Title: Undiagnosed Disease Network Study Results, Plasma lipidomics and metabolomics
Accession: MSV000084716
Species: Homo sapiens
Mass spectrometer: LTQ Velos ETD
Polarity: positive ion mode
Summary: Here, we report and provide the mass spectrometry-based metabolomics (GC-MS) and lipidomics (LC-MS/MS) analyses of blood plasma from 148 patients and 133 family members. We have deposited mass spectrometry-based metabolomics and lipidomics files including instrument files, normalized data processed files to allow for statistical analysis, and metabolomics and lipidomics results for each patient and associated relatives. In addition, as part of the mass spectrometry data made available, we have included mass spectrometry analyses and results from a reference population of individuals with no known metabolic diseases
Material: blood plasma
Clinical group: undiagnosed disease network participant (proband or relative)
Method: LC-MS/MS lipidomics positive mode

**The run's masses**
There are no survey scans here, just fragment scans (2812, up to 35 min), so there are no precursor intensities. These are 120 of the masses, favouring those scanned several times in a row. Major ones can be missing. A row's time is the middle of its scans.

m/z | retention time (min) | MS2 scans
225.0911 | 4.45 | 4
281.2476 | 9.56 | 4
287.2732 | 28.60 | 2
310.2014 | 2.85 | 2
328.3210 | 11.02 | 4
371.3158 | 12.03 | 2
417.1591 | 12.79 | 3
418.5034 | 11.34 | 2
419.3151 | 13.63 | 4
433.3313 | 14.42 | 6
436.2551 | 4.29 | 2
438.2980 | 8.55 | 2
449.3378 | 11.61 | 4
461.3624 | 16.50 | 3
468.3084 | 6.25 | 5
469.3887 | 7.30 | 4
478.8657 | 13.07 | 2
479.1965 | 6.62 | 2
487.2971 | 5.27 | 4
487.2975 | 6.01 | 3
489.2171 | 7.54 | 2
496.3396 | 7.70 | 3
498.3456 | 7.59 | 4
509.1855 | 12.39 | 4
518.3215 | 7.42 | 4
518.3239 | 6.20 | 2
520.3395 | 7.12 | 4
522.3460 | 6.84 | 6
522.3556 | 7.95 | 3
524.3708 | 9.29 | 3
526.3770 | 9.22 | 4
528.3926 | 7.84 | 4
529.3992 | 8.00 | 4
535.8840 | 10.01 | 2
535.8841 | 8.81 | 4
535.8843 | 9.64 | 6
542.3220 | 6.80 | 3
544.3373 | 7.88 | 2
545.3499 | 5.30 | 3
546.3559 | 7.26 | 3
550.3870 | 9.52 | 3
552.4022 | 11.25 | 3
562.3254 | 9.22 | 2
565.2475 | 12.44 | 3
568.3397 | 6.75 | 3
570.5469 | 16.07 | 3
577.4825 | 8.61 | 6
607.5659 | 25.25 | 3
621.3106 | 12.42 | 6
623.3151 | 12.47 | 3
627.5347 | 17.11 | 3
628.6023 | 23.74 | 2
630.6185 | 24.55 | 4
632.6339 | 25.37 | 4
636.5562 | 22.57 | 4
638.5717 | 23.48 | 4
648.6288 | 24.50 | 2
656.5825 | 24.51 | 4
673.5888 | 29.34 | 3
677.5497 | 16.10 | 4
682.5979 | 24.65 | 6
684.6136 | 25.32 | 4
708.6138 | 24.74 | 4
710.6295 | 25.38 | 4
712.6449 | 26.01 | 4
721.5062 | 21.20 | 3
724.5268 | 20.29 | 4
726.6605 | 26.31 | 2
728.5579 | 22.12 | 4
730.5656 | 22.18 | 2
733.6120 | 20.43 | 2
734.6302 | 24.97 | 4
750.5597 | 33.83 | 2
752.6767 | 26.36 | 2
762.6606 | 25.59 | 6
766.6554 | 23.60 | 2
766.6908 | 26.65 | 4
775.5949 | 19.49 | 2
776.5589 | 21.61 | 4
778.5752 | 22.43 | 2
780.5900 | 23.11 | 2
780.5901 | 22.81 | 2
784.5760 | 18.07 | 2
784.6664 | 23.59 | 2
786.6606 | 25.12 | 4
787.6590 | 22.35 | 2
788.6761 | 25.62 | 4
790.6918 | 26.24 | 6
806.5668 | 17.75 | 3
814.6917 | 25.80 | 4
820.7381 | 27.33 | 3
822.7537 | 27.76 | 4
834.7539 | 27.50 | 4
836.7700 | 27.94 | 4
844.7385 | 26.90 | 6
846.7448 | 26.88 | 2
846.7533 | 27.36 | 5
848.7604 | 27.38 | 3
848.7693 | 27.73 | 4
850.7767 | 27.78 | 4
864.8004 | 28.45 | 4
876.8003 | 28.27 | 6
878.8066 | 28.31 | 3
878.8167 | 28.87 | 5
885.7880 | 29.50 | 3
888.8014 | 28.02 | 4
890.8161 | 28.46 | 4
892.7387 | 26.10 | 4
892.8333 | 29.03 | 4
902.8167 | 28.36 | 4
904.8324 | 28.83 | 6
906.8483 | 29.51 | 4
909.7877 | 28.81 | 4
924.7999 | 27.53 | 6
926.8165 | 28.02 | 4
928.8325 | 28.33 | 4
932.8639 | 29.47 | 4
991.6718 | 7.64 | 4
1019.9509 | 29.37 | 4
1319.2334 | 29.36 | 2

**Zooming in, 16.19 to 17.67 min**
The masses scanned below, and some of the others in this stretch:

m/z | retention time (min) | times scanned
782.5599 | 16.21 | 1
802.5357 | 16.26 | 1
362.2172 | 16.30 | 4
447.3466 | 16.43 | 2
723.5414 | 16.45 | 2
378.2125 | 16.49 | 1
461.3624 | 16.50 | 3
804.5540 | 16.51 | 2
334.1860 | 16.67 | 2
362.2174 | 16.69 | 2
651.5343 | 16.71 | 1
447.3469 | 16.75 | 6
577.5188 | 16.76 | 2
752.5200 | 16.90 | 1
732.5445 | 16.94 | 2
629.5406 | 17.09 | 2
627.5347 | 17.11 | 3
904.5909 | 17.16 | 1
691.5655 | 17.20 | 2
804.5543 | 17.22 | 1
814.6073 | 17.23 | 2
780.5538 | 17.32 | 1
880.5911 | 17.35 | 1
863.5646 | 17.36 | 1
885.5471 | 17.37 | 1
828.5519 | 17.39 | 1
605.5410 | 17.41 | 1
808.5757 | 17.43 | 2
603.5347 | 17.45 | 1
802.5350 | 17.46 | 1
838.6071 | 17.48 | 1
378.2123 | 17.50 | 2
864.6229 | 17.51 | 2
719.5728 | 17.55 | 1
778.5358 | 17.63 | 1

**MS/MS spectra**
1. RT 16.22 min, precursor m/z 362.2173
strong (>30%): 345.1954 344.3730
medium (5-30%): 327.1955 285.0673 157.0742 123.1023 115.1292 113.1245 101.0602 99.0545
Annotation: Ion formula C17H32NO7+; adduct and structure open. This scan alone may not settle the call.

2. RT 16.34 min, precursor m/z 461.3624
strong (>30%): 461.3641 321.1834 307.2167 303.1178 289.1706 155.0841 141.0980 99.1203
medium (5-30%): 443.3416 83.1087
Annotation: Best ion formula, uncertain: C29H49O4+. This scan alone may not settle the call. Some main peaks are unassigned, so the spectrum may be mixed.

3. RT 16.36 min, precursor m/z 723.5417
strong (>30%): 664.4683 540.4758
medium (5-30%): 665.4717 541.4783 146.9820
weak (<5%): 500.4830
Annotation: A weak lead: SM 34:2;O2, C39H77N2O6P, [M+Na]+.
Peak formulas, by exact mass:
146.9820 C2H5NaO4P+
664.4683 C36H68NNaO6P+

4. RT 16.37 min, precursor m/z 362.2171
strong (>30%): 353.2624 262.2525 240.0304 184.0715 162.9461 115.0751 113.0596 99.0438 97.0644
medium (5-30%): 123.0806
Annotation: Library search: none. No formula scored well. Low-mass fragments fit 123.0806 C8H11O+, 113.0596 C6H9O2+.

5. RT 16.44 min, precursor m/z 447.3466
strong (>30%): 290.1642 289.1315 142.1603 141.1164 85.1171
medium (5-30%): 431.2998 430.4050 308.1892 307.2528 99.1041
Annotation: Best ion formula, uncertain: C28H47O4+. This scan alone may not settle the call. Some main peaks are unassigned, so the spectrum may be mixed.

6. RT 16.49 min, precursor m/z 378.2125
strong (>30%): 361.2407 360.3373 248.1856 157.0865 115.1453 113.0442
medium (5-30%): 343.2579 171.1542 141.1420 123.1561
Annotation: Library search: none. No formula scored well. Low-mass fragments fit 157.0865 C8H13O3+.

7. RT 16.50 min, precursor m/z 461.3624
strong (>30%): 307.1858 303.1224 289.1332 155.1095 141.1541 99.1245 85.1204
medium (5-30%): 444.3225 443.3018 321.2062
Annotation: Best ion formula, uncertain: C29H49O4+. This scan alone may not settle the call. Some main peaks are unassigned, so the spectrum may be mixed.

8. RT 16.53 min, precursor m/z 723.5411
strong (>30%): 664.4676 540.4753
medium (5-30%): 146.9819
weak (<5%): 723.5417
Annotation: A weak lead: SM 34:2;O2, C39H77N2O6P, [M+Na]+.
Peak formulas, by exact mass:
146.9819 C2H5NaO4P+
664.4676 C36H68NNaO6P+
723.5417 C39H77N2NaO6P+ precursor

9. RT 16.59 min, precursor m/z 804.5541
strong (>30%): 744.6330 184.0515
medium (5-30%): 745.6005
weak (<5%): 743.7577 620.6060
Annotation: Likely formula C46H78NO8P ([M+H]+, ion C46H79NO8P+). Likely class: Glycerophospholipids. This scan alone may not settle the call.

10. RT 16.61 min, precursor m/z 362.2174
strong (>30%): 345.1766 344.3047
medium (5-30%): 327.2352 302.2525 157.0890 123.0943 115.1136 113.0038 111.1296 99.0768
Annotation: Ion formula C17H32NO7+; adduct and structure open. This scan alone may not settle the call.

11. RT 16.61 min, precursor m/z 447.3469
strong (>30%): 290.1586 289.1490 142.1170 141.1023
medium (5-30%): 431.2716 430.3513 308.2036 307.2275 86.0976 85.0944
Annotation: Best ion formula, uncertain: C28H47O4+. Some main peaks are unassigned, so the spectrum may be mixed.

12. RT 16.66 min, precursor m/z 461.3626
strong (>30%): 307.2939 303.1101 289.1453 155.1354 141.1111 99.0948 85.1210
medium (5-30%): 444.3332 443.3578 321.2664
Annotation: Best ion formula, uncertain: C29H49O4+. This scan alone may not settle the call. Some main peaks are unassigned, so the spectrum may be mixed.

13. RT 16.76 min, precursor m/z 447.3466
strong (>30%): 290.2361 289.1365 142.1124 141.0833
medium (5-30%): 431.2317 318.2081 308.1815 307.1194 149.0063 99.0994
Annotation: Best ion formula, uncertain: C28H47O4+. This scan alone may not settle the call. Some main peaks are unassigned, so the spectrum may be mixed.

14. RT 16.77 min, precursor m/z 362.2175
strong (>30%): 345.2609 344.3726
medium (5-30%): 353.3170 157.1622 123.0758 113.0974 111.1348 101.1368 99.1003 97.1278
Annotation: Ion formula C17H32NO7+; adduct and structure open. This scan alone may not settle the call.

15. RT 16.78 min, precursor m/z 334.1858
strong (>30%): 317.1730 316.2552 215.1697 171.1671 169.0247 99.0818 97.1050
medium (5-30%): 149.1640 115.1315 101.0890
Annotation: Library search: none. No formula scored well.

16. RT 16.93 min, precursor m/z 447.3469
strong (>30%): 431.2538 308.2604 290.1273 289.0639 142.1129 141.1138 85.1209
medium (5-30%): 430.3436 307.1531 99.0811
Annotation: Best ion formula, uncertain: C28H47O4+. Some main peaks are unassigned, so the spectrum may be mixed.

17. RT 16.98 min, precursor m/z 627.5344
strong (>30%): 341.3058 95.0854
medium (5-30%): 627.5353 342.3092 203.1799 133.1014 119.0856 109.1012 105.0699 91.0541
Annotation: Best ion formula, uncertain: C41H71O4+.
Peak formulas, by exact mass:
91.0541 C7H7+
95.0854 C7H11+
105.0699 C8H9+
109.1012 C8H13+
119.0856 C9H11+
133.1014 C10H13+
203.1799 C15H23+
341.3058 C21H41O3+
627.5353 C41H71O4+ precursor

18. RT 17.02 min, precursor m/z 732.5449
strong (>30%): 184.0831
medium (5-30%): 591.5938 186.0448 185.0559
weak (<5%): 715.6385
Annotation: Best ion formula, uncertain: C40H77NO8P+. What was isolated is the M+2 isotope of that ion.

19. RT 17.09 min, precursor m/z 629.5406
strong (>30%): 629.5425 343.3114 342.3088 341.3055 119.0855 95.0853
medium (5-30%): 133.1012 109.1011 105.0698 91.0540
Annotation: Best ion formula, uncertain: C41H71O4+. Likely class: Glycerolipids. What was isolated is the M+2 isotope of that ion.

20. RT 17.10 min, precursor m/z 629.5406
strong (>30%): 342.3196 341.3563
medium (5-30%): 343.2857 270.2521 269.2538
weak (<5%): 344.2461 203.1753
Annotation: Best ion formula, uncertain: C41H71O4+. What was isolated is the M+2 isotope of that ion.

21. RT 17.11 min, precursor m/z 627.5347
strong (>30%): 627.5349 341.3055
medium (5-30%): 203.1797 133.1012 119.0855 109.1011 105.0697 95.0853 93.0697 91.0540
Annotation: Best ion formula, uncertain: C41H71O4+.
Peak formulas, by exact mass:
91.0540 C7H7+
93.0697 C7H9+
95.0853 C7H11+
105.0697 C8H9+
109.1011 C8H13+
119.0855 C9H11+
133.1012 C10H13+
203.1797 C15H23+
341.3055 C21H41O3+
627.5349 C41H71O4+ precursor

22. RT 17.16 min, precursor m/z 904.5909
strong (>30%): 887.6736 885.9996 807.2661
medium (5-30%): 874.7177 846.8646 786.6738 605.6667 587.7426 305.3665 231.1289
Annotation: Best ion formula, uncertain: C47H87NO13P+. Some main peaks are unassigned, so the spectrum may be mixed.

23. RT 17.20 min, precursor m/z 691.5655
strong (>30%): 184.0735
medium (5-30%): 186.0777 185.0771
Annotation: Likely inorganic or metal-containing ion. This scan alone may not settle the call.

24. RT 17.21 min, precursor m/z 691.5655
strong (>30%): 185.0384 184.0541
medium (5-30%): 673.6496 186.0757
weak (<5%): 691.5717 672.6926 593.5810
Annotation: Likely inorganic or metal-containing ion. This scan alone may not settle the call.

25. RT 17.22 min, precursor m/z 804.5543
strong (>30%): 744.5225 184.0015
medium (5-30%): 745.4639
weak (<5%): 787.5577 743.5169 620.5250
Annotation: Likely formula C46H78NO8P ([M+H]+, ion C46H79NO8P+). Likely class: Glycerophospholipids. This scan alone may not settle the call.
Peak formulas, by exact mass:
184.0015 C3H7NO6P+
620.5250 C38H70NO5+

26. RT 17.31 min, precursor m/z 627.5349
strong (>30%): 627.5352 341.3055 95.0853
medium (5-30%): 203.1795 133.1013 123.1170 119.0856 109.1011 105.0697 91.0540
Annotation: Best ion formula, uncertain: C41H71O4+.
Peak formulas, by exact mass:
91.0540 C7H7+
95.0853 C7H11+
105.0697 C8H9+
109.1011 C8H13+
119.0856 C9H11+
123.1170 C9H15+
133.1013 C10H13+
203.1795 C15H23+
341.3055 C21H41O3+
627.5352 C41H71O4+ precursor

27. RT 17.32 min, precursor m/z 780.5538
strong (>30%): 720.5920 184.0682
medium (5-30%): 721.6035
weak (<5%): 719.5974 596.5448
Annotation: Best ion formula, uncertain: C44H79NO8P+. This scan alone may not settle the call. Some main peaks are unassigned, so the spectrum may be mixed.

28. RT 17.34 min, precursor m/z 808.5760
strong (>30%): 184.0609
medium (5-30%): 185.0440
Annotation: A weak lead: PC 38:6, C46H80NO8P, [M+H]+. What was isolated is the M+2 isotope of that ion.

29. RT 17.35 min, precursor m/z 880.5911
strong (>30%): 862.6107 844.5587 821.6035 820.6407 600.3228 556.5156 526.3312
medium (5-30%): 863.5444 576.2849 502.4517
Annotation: Best ion formula, uncertain: C45H87NO13P+. This scan alone may not settle the call.

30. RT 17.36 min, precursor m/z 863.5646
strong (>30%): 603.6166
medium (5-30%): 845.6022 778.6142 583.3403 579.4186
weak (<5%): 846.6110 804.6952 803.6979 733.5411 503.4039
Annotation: Best ion formula, uncertain: C45H84O13P+. This scan alone may not settle the call. Some main peaks are unassigned, so the spectrum may be mixed.

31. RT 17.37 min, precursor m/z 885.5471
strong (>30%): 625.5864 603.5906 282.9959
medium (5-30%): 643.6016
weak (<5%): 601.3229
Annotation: Best ion formula, uncertain: C45H83NaO13P+. This scan alone may not settle the call.

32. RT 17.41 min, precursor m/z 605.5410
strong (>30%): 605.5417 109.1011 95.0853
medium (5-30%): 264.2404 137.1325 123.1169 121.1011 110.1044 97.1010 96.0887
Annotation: Best ion formula, uncertain: C39H71O4+. What was isolated is the M+2 isotope of that ion.

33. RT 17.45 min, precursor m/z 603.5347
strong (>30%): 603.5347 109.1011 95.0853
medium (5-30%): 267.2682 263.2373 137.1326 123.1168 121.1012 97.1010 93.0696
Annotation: Likely formula C39H72O5 ([M+H-H2O]+, ion C39H71O4+). Likely class: Glycerolipids.
Peak formulas, by exact mass:
93.0696 C7H9+
95.0853 C7H11+
97.1010 C7H13+
109.1011 C8H13+
121.1012 C9H13+
123.1168 C9H15+
137.1326 C10H17+
263.2373 C18H31O+
267.2682 C18H35O+
603.5347 C39H71O4+ precursor

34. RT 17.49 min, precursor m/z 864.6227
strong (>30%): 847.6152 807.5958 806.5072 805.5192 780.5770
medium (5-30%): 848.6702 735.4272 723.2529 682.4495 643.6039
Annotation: Best ion formula, uncertain: C46H90NO11S+. This scan alone may not settle the call.

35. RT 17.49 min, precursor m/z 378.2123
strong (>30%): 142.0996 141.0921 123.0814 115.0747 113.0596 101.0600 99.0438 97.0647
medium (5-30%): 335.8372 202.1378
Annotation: Best ion formula, uncertain: C17H32NO8+. The call may need more than this one scan.
Peak formulas, by exact mass:
97.0647 C6H9O+
99.0438 C5H7O2+
101.0600 C5H9O2+
113.0596 C6H9O2+
115.0747 C6H11O2+
123.0814 C8H11O+

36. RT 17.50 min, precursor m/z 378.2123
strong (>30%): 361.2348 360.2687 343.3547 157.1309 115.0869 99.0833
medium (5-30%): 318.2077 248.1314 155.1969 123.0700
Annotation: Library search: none. No formula scored well. Low-mass fragments fit 115.0869 C5H11N2O+.

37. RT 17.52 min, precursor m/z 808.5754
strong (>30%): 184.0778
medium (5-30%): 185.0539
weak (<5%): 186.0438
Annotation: Best ion formula, uncertain: C46H81NO8P+. What was isolated is the M+2 isotope of that ion.

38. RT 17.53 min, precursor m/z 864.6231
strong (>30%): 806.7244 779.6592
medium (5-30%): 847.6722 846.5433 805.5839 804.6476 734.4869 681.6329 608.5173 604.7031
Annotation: Best ion formula, uncertain: C46H90NO11S+. This scan alone may not settle the call. Some main peaks are unassigned, so the spectrum may be mixed.

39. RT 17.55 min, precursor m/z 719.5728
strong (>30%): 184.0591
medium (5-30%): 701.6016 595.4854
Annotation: Best ion formula, uncertain: C39H80N2O7P+. This scan alone may not settle the call.

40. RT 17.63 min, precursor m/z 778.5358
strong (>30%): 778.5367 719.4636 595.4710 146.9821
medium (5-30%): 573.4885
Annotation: Best ion formula, uncertain: C42H78NNaO8P+. Likely class: Glycerophospholipids.
Peak formulas, by exact mass:
146.9821 C2H5NaO4P+
573.4885 C37H65O4+
719.4636 C39H69NaO8P+
778.5367 C42H78NNaO8P+ precursor

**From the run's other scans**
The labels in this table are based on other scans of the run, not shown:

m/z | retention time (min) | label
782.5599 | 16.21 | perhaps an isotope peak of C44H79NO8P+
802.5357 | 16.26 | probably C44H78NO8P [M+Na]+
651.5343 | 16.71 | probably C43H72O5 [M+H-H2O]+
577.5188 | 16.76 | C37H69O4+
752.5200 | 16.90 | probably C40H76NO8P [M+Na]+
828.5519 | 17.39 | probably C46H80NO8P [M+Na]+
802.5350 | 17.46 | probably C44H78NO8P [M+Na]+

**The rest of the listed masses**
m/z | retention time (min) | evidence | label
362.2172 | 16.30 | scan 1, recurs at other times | probably C17H32NO7+ (perhaps background, or a peak's tail)
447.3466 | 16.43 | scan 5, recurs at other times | tentatively C28H47O4+ (the spectrum may be mixed) (perhaps background, or a peak's tail)
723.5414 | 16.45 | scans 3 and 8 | tentatively SM 34:2;O2, C39H77N2O6P [M+Na]+
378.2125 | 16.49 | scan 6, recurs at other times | unknown (perhaps background, or a peak's tail)
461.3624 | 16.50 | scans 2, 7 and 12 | tentatively C29H49O4+ (the spectrum may be mixed)
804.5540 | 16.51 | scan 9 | probably C46H78NO8P [M+H]+
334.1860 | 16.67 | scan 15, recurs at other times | unknown (perhaps background, or a peak's tail)
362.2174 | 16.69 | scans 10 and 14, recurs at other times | probably C17H32NO7+ (perhaps background, or a peak's tail)
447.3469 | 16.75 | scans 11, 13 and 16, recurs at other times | tentatively C28H47O4+ (the spectrum may be mixed) (perhaps background, or a peak's tail)
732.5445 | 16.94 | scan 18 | perhaps an isotope peak of C40H77NO8P+
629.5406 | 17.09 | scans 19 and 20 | perhaps an isotope peak of C41H71O4+
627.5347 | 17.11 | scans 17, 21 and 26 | tentatively C41H71O4+
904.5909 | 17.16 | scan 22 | tentatively C47H87NO13P+ (the spectrum may be mixed)
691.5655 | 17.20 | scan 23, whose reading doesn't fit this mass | unknown
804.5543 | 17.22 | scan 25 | probably C46H78NO8P [M+H]+
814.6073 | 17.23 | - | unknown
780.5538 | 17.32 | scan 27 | tentatively C44H79NO8P+ (the spectrum may be mixed)
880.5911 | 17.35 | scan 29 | tentatively C45H87NO13P+
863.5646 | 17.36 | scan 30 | tentatively C45H84O13P+ (the spectrum may be mixed)
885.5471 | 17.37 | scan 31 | tentatively C45H83NaO13P+
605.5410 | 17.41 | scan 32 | perhaps an isotope peak of C39H71O4+
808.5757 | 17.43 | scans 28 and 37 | perhaps an isotope peak of C46H81NO8P+
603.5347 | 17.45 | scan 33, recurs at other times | probably C39H72O5 [M+H-H2O]+ (perhaps background, or a peak's tail)
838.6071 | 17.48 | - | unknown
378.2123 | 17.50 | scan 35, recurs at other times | tentatively C17H32NO8+ (perhaps background, or a peak's tail)
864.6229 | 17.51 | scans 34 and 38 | tentatively C46H90NO11S+
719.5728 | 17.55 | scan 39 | tentatively C39H80N2O7P+
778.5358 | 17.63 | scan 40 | tentatively C42H78NNaO8P+